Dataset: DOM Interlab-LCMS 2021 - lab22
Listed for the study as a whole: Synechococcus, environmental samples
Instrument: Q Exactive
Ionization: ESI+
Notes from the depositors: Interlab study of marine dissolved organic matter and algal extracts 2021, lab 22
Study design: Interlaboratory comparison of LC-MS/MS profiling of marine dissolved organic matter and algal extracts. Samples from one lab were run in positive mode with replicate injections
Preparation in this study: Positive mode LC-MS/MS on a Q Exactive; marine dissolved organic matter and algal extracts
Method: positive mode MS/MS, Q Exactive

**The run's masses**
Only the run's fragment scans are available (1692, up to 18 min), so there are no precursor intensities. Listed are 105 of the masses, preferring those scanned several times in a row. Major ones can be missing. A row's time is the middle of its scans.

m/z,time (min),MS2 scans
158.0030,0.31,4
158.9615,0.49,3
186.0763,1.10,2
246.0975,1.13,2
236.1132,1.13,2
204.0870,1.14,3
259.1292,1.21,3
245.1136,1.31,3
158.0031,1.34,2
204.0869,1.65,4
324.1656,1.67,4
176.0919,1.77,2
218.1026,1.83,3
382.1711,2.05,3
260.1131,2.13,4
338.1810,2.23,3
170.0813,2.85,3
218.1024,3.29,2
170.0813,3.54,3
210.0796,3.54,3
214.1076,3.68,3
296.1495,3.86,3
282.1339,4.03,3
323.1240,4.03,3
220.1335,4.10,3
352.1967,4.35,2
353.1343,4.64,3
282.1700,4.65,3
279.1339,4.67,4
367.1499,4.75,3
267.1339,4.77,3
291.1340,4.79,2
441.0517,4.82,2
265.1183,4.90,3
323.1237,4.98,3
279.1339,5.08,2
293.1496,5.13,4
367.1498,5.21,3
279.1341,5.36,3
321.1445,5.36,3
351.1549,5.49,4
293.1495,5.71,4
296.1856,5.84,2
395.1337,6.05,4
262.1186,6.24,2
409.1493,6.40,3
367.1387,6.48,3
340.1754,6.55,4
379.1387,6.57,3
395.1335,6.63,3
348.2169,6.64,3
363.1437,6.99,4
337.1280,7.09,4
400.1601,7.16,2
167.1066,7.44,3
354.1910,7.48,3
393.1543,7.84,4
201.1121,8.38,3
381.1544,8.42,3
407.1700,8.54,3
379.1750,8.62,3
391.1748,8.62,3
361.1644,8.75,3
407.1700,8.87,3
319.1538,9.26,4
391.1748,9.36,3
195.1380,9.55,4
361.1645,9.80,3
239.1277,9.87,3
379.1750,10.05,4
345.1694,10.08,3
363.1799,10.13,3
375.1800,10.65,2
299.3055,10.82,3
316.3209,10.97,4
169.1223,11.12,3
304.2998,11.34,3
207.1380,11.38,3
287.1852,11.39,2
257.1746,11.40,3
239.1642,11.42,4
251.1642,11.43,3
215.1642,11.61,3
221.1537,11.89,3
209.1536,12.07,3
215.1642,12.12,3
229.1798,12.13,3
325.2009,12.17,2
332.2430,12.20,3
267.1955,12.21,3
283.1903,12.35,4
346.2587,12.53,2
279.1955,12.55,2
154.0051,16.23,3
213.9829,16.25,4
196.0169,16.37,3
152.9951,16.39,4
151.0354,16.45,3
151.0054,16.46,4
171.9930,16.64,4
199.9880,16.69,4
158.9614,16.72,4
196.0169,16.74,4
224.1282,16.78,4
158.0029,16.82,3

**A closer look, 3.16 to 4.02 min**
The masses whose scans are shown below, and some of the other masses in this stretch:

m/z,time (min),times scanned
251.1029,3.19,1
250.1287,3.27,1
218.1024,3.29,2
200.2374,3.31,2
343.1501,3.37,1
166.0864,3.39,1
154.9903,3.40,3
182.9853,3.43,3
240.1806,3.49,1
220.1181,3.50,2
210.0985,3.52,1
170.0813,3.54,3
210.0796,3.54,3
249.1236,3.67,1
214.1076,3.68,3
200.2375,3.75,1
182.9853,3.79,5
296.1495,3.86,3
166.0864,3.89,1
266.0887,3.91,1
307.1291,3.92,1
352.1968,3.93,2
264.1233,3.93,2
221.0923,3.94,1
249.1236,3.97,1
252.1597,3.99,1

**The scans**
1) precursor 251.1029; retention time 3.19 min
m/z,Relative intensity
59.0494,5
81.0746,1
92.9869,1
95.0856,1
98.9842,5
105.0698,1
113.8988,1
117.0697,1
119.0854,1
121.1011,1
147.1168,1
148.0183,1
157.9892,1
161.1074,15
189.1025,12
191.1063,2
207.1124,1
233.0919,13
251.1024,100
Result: Ion formula C12H15N2O4+; adduct and structure open. (p = 0.97).
Assigned peaks:
- 251.1024: C12H15N2O4+ (precursor)
- 233.0919: C12H13N2O3+ (loss of H2O)
- 207.1124: C11H15N2O2+ (loss of CO2)
- 189.1025: C11H13N2O+ (loss of CH2O3)
- 161.1074: C10H13N2+ (loss of C2H2O4)
- 147.1168: C11H15+
- 121.1011: C9H13+
- 119.0854: C9H11+
- 117.0697: C9H9+
- 105.0698: C8H9+
- 95.0856: C7H11+
- 59.0494: C3H7O+

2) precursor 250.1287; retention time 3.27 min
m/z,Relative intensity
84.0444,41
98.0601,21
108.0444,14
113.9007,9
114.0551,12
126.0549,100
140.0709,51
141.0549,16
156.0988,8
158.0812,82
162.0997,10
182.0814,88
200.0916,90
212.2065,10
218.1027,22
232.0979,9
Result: C10H20NO6+; most likely C10H19NO6 as [M+H]+. No structure assigned. (p = 0.97).
Assigned peaks:
- 218.1027: C9H16NO5+ (loss of CH4O)
- 200.0916: C9H14NO4+
- 182.0814: C9H12NO3+
- 158.0812: C7H12NO3+ (loss of C3H8O3)
- 141.0549: C7H9O3+
- 140.0709: C7H10NO2+
- 126.0549: C6H8NO2+
- 114.0551: C5H8NO2+
- 108.0444: C6H6NO+
- 98.0601: C5H8NO+
- 84.0444: C4H6NO+

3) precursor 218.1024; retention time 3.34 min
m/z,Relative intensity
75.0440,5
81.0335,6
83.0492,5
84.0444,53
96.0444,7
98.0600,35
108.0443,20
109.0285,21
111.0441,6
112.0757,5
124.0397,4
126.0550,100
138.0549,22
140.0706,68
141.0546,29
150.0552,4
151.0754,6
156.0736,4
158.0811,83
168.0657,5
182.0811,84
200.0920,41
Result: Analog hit: N-Acetyl-D-Mannosamine | CC(=O)NC(C=O)C(O)C(O)C(O)CO | [M+H-H2O]+ | delta +14.0157 | +CH2. Ion formula C9H16NO5+. Treat the relationship as a lead only.
Assigned peaks:
- 200.0920: C9H14NO4+ (loss of H2O)
- 182.0811: C9H12NO3+ (loss of 2 H2O)
- 168.0657: C8H10NO3+
- 158.0811: C7H12NO3+ (loss of C2H4O2)
- 150.0552: C8H8NO2+
- 141.0546: C7H9O3+ (loss of C2H7NO2)
- 140.0706: C7H10NO2+ (loss of C2H6O3)
- 138.0549: C7H8NO2+
- 126.0550: C6H8NO2+ (loss of C3H8O3)
- 112.0757: C6H10NO+
- 111.0441: C6H7O2+
- 109.0285: C6H5O2+
- 108.0443: C6H6NO+
- 98.0600: C5H8NO+
- 96.0444: C5H6NO+
- 84.0444: C4H6NO+
- 83.0492: C5H7O+
- 81.0335: C5H5O+

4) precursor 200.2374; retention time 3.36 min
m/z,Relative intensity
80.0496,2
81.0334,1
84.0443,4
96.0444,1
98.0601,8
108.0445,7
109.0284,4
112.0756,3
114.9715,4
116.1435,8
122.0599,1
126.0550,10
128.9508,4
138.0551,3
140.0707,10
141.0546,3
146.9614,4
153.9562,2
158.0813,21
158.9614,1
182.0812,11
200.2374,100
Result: Best ion formula, uncertain: C13H30N+. This scan alone may not settle the call.

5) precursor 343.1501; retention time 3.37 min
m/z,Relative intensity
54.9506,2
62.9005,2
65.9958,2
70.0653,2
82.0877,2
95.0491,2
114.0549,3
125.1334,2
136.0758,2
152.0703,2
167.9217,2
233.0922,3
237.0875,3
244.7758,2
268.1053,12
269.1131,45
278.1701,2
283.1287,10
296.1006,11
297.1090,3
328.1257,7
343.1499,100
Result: Precursor loses C2H4O2 to 283.1287. Ranked ion formulas (unconfirmed): C15H23N2O7+ 0.52. The first would be C15H22N2O7 as [M+H]+. If C15H23N2O7+: assigned product ions: 297.1090 C13H17N2O6+, 283.1287 C13H19N2O5+, 269.1131 C12H17N2O5+, 237.0875 C11H13N2O4+, 233.0922 C12H13N2O3+, 152.0703 C8H10NO2+, 136.0758 C8H10NO+, 114.0549 C5H8NO2+, 95.0491 C6H7O+. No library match.

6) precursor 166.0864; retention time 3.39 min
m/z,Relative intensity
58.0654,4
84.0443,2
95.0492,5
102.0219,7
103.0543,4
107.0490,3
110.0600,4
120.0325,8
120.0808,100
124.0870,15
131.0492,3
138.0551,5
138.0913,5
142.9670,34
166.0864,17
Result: Likely Phenylalanine, NC(Cc1ccccc1)C(=O)O (C9H11NO2, [M+H]+). (p = 0.88). Likely class: Carboxylic acids and derivatives.
Chance of each structure for C9H11NO2 [M+H]+:
- 0.88 Phenylalanine, NC(Cc1ccccc1)C(=O)O
- 0.12 something else
Assigned peaks:
- 166.0864: C9H12NO2+ (precursor)
- 138.0913: C8H12NO+ (loss of CO)
- 138.0551: C7H8NO2+ (loss of C2H4)
- 120.0808: C8H10N+ phenylalanine immonium
- 103.0543: C8H7+ (loss of CH5NO2)
- 95.0492: C6H7O+ (loss of C3H5NO)

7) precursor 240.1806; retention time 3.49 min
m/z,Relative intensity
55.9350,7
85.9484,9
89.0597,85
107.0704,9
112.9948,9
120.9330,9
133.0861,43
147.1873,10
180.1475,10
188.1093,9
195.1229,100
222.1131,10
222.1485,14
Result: Tentatively 3,6,9,12-Tetraoxatetradecan-1-ol, CCOCCOCCOCCOCCO (C10H22O5, [M+NH4]+). (p = 0.68). Likely class: Organooxygen compounds. This scan alone may not settle the call.
Chance of each structure for C10H22O5 [M+NH4]+:
- 0.68 3,6,9,12-Tetraoxatetradecan-1-ol, CCOCCOCCOCCOCCO
- 0.32 something else
Assigned peaks:
- 195.1229: C8H19O5+ (loss of C2H7N)
- 107.0704: C4H11O3+
- 89.0597: C4H9O2+

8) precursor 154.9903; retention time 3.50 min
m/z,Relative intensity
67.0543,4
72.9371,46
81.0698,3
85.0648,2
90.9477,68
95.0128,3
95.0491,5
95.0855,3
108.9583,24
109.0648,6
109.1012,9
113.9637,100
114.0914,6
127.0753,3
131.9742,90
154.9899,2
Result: Likely inorganic or metal-containing ion. (p = 0.80)

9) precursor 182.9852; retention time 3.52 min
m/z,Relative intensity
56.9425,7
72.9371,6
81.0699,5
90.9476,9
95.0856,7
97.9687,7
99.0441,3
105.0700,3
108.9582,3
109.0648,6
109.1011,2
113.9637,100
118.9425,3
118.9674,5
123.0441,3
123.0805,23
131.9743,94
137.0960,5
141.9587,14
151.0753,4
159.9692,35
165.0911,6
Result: Likely inorganic or metal-containing ion. This scan alone may not settle the call. (p = 0.78)

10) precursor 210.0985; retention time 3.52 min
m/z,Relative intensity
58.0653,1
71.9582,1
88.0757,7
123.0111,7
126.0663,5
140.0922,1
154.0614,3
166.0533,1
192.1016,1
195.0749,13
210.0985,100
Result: C8H12N5O2+; most likely C8H11N5O2 as [M+H]+. No structure assigned. (p = 0.88).
Chance of each structure for C8H11N5O2 [M+H]+:
- 0.08 8-hydroxy-6-imino-1,3,9-trimethylpurin-2-one, Cn1c(=N)c2nc(O)n(C)c2n(C)c1=O
- 0.06 2-amino-6-methoxy-7,9-dimethylpurin-8-one, COc1nc(N)nc2c1n(C)c(=O)n2C
- 0.04 8-Aminocaffeine, Cn1c(=O)c2c(nc(N)n2C)n(C)c1=O
- 0.03 Cn1c(=O)c2c(nc(O)n2C)n(C)c1=N (in silico)
- 0.79 something else
Assigned peaks:
- 210.0985: C8H12N5O2+ (precursor)
- 195.0749: C7H9N5O2+•
- 154.0614: C6H8N3O2+ (loss of C2H4N2)
- 140.0922: C5H10N5+ (loss of C3H2O2)
- 126.0663: C5H8N3O+ (loss of C3H4N2O)
- 88.0757: C4H10NO+
- 58.0653: C3H8N+

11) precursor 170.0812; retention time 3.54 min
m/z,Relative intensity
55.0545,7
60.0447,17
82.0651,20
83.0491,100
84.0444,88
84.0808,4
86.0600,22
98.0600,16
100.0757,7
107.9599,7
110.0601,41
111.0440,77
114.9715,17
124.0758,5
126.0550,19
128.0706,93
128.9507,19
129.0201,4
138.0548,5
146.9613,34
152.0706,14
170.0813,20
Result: Ion formula C8H12NO3+; adduct and structure open. May be an in-source fragment. (p = 1.00).
Assigned peaks:
- 170.0813: C8H12NO3+ (precursor)
- 152.0706: C8H10NO2+ (loss of H2O)
- 138.0548: C7H8NO2+ (loss of CH4O)
- 128.0706: C6H10NO2+ (loss of C2H2O)
- 126.0550: C6H8NO2+ (loss of C2H4O)
- 124.0758: C7H10NO+ (loss of CH2O2)
- 111.0440: C6H7O2+ (loss of C2H5NO)
- 110.0601: C6H8NO+ (loss of C2H4O2)
- 100.0757: C5H10NO+ (loss of C3H2O2)
- 98.0600: C5H8NO+ (loss of C3H4O2)
- 86.0600: C4H8NO+ (loss of C4H4O2)
- 84.0808: C5H10N+ (loss of C3H2O3)
- 84.0444: C4H6NO+ (loss of C4H6O2)
- 83.0491: C5H7O+ (loss of C3H5NO2)
- 82.0651: C5H8N+ (loss of C3H4O3)
- 60.0447: C2H6NO+
- 55.0545: C4H7+

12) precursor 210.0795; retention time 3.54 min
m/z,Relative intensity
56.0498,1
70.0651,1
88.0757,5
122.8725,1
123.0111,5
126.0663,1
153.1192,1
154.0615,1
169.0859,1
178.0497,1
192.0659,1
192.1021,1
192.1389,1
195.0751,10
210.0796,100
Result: Ion formula C7H16NO4S+; adduct and structure open.

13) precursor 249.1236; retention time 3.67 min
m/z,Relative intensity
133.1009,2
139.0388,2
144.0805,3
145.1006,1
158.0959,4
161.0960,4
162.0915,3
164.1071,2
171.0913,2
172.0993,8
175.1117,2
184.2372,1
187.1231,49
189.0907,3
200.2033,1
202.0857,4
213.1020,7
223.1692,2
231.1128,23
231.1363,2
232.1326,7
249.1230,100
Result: C13H17N2O3+; most likely C13H16N2O3 as [M+H]+. No structure assigned. (p = 0.87).
Assigned peaks:
- 249.1230: C13H17N2O3+ (precursor)
- 231.1128: C13H15N2O2+ (loss of H2O)
- 213.1020: C13H13N2O+ (loss of 2 H2O)
- 202.0857: C12H12NO2+ (loss of CH5NO)
- 189.0907: C12H13O2+ (loss of CH4N2O)
- 187.1231: C12H15N2+ (loss of CH2O3)
- 175.1117: C12H15O+ (loss of CH2N2O2)
- 172.0993: C11H12N2+•
- 164.1071: C10H14NO+ (loss of C3H3NO2)
- 162.0915: C10H12NO+ (loss of C3H5NO2)
- 161.0960: C11H13O+ (loss of C2H4N2O2)
- 158.0959: C11H12N+ (loss of C2H5NO3)
- 144.0805: C10H10N+

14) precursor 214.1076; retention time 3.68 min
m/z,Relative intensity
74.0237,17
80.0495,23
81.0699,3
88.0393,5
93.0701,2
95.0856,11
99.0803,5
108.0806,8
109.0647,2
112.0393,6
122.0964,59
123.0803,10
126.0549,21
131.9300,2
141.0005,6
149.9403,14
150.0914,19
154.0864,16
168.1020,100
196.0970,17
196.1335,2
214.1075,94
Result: [M+H]+, C10H15NO4, C(C(=O)O)C1C(C(=C)C)CNC1C(=O)O, kainic acid [level 2]. Compound class: Organic acids and derivatives > Carboxylic acids and derivatives.
Assigned peaks:
- 214.1075: C10H16NO4+ (precursor)
- 196.0970: C10H14NO3+ (loss of H2O)
- 168.1020: C9H14NO2+ (loss of CH2O2)
- 154.0864: C8H12NO2+ (loss of C2H4O2)
- 150.0914: C9H12NO+ (loss of CH2O2 + H2O)
- 126.0549: C6H8NO2+ (loss of C4H8O2)
- 123.0803: C8H11O+ (loss of C2H5NO3)
- 122.0964: C8H12N+ (loss of C2H4O4)
- 112.0393: C5H6NO2+
- 109.0647: C7H9O+
- 108.0806: C7H10N+
- 99.0803: C6H11O+
- 95.0856: C7H11+
- 93.0701: C7H9+
- 88.0393: C3H6NO2+
- 81.0699: C6H9+
- 80.0495: C5H6N+
- 74.0237: C2H4NO2+

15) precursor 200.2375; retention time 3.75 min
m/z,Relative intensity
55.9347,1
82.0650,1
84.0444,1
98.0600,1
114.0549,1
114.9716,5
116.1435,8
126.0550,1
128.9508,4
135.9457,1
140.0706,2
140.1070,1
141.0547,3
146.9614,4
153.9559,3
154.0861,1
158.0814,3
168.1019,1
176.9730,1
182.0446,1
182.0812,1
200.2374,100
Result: Best ion formula, uncertain: C13H30N+.

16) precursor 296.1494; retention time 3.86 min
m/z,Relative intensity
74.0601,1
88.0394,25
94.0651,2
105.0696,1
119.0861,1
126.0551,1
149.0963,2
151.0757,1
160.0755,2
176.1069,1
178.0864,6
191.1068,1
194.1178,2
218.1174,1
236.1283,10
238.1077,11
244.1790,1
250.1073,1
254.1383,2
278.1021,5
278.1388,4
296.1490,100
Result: C15H22NO5+; most likely C15H21NO5 as [M+H]+. No structure assigned. (p = 0.70).
Assigned peaks:
- 296.1490: C15H22NO5+ (precursor)
- 278.1388: C15H20NO4+ (loss of H2O)
- 254.1383: C13H20NO4+ (loss of C2H2O)
- 250.1073: C13H16NO4+ (loss of C2H6O)
- 238.1077: C12H16NO4+ (loss of C3H6O)
- 236.1283: C13H18NO3+ (loss of C2H4O2)
- 218.1174: C13H16NO2+ (loss of C2H6O3)
- 194.1178: C11H16NO2+
- 191.1068: C12H15O2+
- 178.0864: C10H12NO2+
- 176.1069: C11H14NO+
- 160.0755: C10H10NO+
- 151.0757: C9H11O2+
- 149.0963: C10H13O+
- 126.0551: C6H8NO2+
- 119.0861: C9H11+
- 105.0696: C8H9+
- 94.0651: C6H8N+
- 88.0394: C3H6NO2+
- 74.0601: C3H8NO+

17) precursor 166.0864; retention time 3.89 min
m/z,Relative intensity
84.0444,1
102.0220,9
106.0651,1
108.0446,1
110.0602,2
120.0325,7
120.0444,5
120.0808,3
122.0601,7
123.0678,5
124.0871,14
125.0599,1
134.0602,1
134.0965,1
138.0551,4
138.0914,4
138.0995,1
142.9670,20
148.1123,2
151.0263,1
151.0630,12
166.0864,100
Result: Best ion formula, uncertain: C9H12NO2+.

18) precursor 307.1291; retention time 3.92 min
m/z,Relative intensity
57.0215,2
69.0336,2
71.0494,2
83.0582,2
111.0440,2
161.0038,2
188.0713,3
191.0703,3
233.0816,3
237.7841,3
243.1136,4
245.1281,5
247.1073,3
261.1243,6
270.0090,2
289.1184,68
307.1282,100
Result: Best ion formula, uncertain: C15H19N2O5+. (p = 0.82).
Assigned peaks:
- 307.1282: C15H19N2O5+ (precursor)
- 289.1184: C15H17N2O4+ (loss of H2O)
- 261.1243: C14H17N2O3+ (loss of CH2O2)
- 247.1073: C13H15N2O3+ (loss of C2H4O2)
- 245.1281: C14H17N2O2+ (loss of CH2O3)
- 243.1136: C14H15N2O2+ (loss of CH2O2 + H2O)
- 233.0816: C13H13O4+ (loss of C2H6N2O)
- 191.0703: C11H11O3+

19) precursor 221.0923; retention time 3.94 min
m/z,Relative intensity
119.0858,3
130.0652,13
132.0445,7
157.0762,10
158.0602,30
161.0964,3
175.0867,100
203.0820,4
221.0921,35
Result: Tentatively Oxindolylalanine, NC(CC1C(=O)Nc2ccccc21)C(=O)O (C11H12N2O3, [M+H]+). (p = 0.64). Likely class: Indoles and derivatives.
Chance of each structure for C11H12N2O3 [M+H]+:
- 0.64 Oxindolylalanine, NC(CC1C(=O)Nc2ccccc21)C(=O)O
- 0.04 O=C(O)C1CC2c3ccccc3NOC2N1
- 0.04 2-(3-amino-2-oxo-3,4-dihydro-1H-quinolin-4-yl)acetic acid, NC1C(=O)Nc2ccccc2C1CC(=O)O
- 0.03 O=C(O)C1CC2(O)c3ccccc3NC2N1
- 0.25 something else
Assigned peaks:
- 221.0921: C11H13N2O3+ (precursor)
- 175.0867: C10H11N2O+ (loss of CH2O2)
- 158.0602: C10H8NO+ (loss of CH5NO2)
- 157.0762: C10H9N2+ (loss of CH2O2 + H2O)
- 132.0445: C8H6NO+ (loss of C3H7NO2)
- 130.0652: C9H8N+ (loss of C2H5NO3)

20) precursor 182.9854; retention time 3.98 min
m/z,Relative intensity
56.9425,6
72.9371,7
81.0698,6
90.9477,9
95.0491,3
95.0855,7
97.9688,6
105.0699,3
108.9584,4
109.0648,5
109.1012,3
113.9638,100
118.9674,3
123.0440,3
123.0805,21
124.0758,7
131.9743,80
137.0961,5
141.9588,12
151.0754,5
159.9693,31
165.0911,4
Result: Likely inorganic or metal-containing ion. This scan alone may not settle the call. (p = 0.78)

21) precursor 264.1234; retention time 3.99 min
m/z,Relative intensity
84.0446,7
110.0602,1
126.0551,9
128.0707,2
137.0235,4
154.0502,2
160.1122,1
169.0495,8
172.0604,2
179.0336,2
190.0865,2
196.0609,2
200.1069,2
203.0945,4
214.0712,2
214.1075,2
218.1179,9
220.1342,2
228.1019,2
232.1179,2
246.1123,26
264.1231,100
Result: Ion formula C14H18NO4+; adduct and structure open. (p = 1.00).
Assigned peaks:
- 264.1231: C14H18NO4+ (precursor)
- 246.1123: C14H16NO3+ (loss of H2O)
- 228.1019: C14H14NO2+ (loss of 2 H2O)
- 220.1342: C13H18NO2+ (loss of CO2)
- 218.1179: C13H16NO2+ (loss of CH2O2)
- 214.1075: C10H16NO4+ (loss of C4H2)
- 203.0945: C12H13NO2+•
- 200.1069: C13H14NO+ (loss of CH2O2 + H2O)
- 196.0609: C9H10NO4+ (loss of C5H8)
- 190.0865: C11H12NO2+ (loss of C3H6O2)
- 179.0336: C9H7O4+ (loss of C5H11N)
- 172.0604: C7H10NO4+ (loss of C7H8)
- 169.0495: C8H9O4+ (loss of C6H9N)
- 160.1122: C11H14N+
- 154.0502: C7H8NO3+
- 137.0235: C7H5O3+
- 128.0707: C6H10NO2+
- 126.0551: C6H8NO2+
- 110.0602: C6H8NO+
- 84.0446: C4H6NO+

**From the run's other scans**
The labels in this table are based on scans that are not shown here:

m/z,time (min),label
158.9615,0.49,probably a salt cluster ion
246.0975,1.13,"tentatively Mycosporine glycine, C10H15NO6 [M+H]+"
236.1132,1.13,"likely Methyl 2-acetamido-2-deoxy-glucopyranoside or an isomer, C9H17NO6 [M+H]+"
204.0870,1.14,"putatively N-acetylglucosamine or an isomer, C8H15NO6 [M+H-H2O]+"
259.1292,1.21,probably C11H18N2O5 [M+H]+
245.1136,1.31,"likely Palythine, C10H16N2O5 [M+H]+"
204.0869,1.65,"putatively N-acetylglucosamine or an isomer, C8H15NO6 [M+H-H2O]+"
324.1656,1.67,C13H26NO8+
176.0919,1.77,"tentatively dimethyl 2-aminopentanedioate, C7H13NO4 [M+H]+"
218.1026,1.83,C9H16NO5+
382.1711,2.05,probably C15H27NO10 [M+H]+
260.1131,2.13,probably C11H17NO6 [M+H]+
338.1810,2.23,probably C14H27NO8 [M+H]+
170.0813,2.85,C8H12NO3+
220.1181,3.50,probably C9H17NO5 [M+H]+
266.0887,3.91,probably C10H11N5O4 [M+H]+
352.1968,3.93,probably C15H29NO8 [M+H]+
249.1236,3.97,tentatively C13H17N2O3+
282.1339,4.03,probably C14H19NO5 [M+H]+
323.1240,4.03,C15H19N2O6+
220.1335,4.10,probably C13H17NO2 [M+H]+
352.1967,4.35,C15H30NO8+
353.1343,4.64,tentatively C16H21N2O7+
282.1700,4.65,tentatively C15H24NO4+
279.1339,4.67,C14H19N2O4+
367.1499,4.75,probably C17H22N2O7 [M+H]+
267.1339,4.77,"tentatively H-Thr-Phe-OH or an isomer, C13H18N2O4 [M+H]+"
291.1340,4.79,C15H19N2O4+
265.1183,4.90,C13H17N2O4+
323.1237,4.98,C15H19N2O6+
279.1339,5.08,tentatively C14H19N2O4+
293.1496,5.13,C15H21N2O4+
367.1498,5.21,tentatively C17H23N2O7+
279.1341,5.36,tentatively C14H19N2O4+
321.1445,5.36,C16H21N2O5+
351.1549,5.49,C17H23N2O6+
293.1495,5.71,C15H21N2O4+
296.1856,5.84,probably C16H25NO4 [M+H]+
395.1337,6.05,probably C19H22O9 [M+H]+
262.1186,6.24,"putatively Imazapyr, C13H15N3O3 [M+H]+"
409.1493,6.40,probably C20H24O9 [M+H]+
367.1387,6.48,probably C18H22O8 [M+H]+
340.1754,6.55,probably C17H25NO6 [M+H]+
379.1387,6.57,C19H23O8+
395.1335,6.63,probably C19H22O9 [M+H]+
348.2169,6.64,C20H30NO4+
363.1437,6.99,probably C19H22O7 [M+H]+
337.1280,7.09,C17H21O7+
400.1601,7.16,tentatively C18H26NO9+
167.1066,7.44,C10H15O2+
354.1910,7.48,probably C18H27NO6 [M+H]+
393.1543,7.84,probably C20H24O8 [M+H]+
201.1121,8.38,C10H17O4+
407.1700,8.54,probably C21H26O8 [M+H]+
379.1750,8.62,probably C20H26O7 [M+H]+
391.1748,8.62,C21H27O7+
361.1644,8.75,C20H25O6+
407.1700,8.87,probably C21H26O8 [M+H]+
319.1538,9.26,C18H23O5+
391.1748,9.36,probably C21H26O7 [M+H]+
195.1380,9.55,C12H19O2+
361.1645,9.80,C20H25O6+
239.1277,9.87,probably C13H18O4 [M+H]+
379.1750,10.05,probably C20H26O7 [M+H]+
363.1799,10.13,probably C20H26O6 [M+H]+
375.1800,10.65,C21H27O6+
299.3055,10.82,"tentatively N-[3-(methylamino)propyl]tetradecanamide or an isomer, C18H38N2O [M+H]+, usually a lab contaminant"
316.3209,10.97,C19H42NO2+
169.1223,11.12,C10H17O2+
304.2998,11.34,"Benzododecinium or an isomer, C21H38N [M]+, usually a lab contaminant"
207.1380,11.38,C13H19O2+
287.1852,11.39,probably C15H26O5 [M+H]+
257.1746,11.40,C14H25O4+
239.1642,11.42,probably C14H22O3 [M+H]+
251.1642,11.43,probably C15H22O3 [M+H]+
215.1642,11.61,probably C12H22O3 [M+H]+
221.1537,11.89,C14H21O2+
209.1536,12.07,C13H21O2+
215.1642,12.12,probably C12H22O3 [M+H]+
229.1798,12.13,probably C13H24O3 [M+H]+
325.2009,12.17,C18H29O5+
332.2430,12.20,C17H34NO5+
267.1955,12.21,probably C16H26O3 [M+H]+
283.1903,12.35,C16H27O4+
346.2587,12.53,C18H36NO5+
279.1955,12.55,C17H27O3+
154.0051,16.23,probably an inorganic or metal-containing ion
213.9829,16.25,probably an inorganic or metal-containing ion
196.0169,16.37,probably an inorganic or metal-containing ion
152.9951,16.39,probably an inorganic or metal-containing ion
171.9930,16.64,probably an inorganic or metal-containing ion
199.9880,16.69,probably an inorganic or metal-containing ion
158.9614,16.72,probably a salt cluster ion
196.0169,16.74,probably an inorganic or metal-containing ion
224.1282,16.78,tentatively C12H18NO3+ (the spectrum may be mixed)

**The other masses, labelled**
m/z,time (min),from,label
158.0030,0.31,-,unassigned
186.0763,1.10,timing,probably [M+H-2H2O]+ of the molecule that gives 204.0870 (putatively N-acetylglucosamine or an isomer)
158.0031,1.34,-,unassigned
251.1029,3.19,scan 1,C12H15N2O4+
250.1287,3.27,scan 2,probably C10H19NO6 [M+H]+
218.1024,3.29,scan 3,C9H16NO5+
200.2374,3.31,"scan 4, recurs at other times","tentatively C13H30N+ (perhaps background, or a peak's tail)"
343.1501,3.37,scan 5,unassigned
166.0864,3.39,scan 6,"likely Phenylalanine, C9H11NO2 [M+H]+"
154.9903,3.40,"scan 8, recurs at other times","probably an inorganic or metal-containing ion (perhaps background, or a peak's tail)"
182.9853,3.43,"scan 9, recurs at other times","probably an inorganic or metal-containing ion (perhaps background, or a peak's tail)"
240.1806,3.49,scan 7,"tentatively 3,6,9,12-Tetraoxatetradecan-1-ol, C10H22O5 [M+NH4]+, usually a lab contaminant"
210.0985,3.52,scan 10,probably C8H11N5O2 [M+H]+
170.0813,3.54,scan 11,C8H12NO3+
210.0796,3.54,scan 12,probably C7H16NO4S+
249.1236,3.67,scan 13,probably C13H16N2O3 [M+H]+
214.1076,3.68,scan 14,"putatively kainic acid, C10H15NO4 [M+H]+"
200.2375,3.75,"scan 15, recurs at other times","tentatively C13H30N+ (perhaps background, or a peak's tail)"
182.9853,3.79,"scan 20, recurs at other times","probably an inorganic or metal-containing ion (perhaps background, or a peak's tail)"
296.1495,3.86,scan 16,probably C15H21NO5 [M+H]+
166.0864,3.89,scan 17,tentatively C9H12NO2+
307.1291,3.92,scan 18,tentatively C15H19N2O5+
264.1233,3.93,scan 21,C14H18NO4+
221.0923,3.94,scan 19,"tentatively Oxindolylalanine, C11H12N2O3 [M+H]+"
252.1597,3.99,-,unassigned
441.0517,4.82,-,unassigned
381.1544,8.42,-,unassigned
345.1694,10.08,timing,probably [M+H-H2O]+ of the molecule that gives 363.1799 (C20H26O6)
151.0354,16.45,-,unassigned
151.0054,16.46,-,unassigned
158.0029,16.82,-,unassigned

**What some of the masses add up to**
- At 1.14 min, 2 masses probably come from one molecule, putatively N-acetylglucosamine or an isomer (C8H15NO6): 204.0870 [M+H-H2O]+ and 186.0763 [M+H-2H2O]+.
- At 10.13 min, 2 masses probably come from one molecule, C20H26O6: 363.1799 [M+H]+ and 345.1694 [M+H-H2O]+.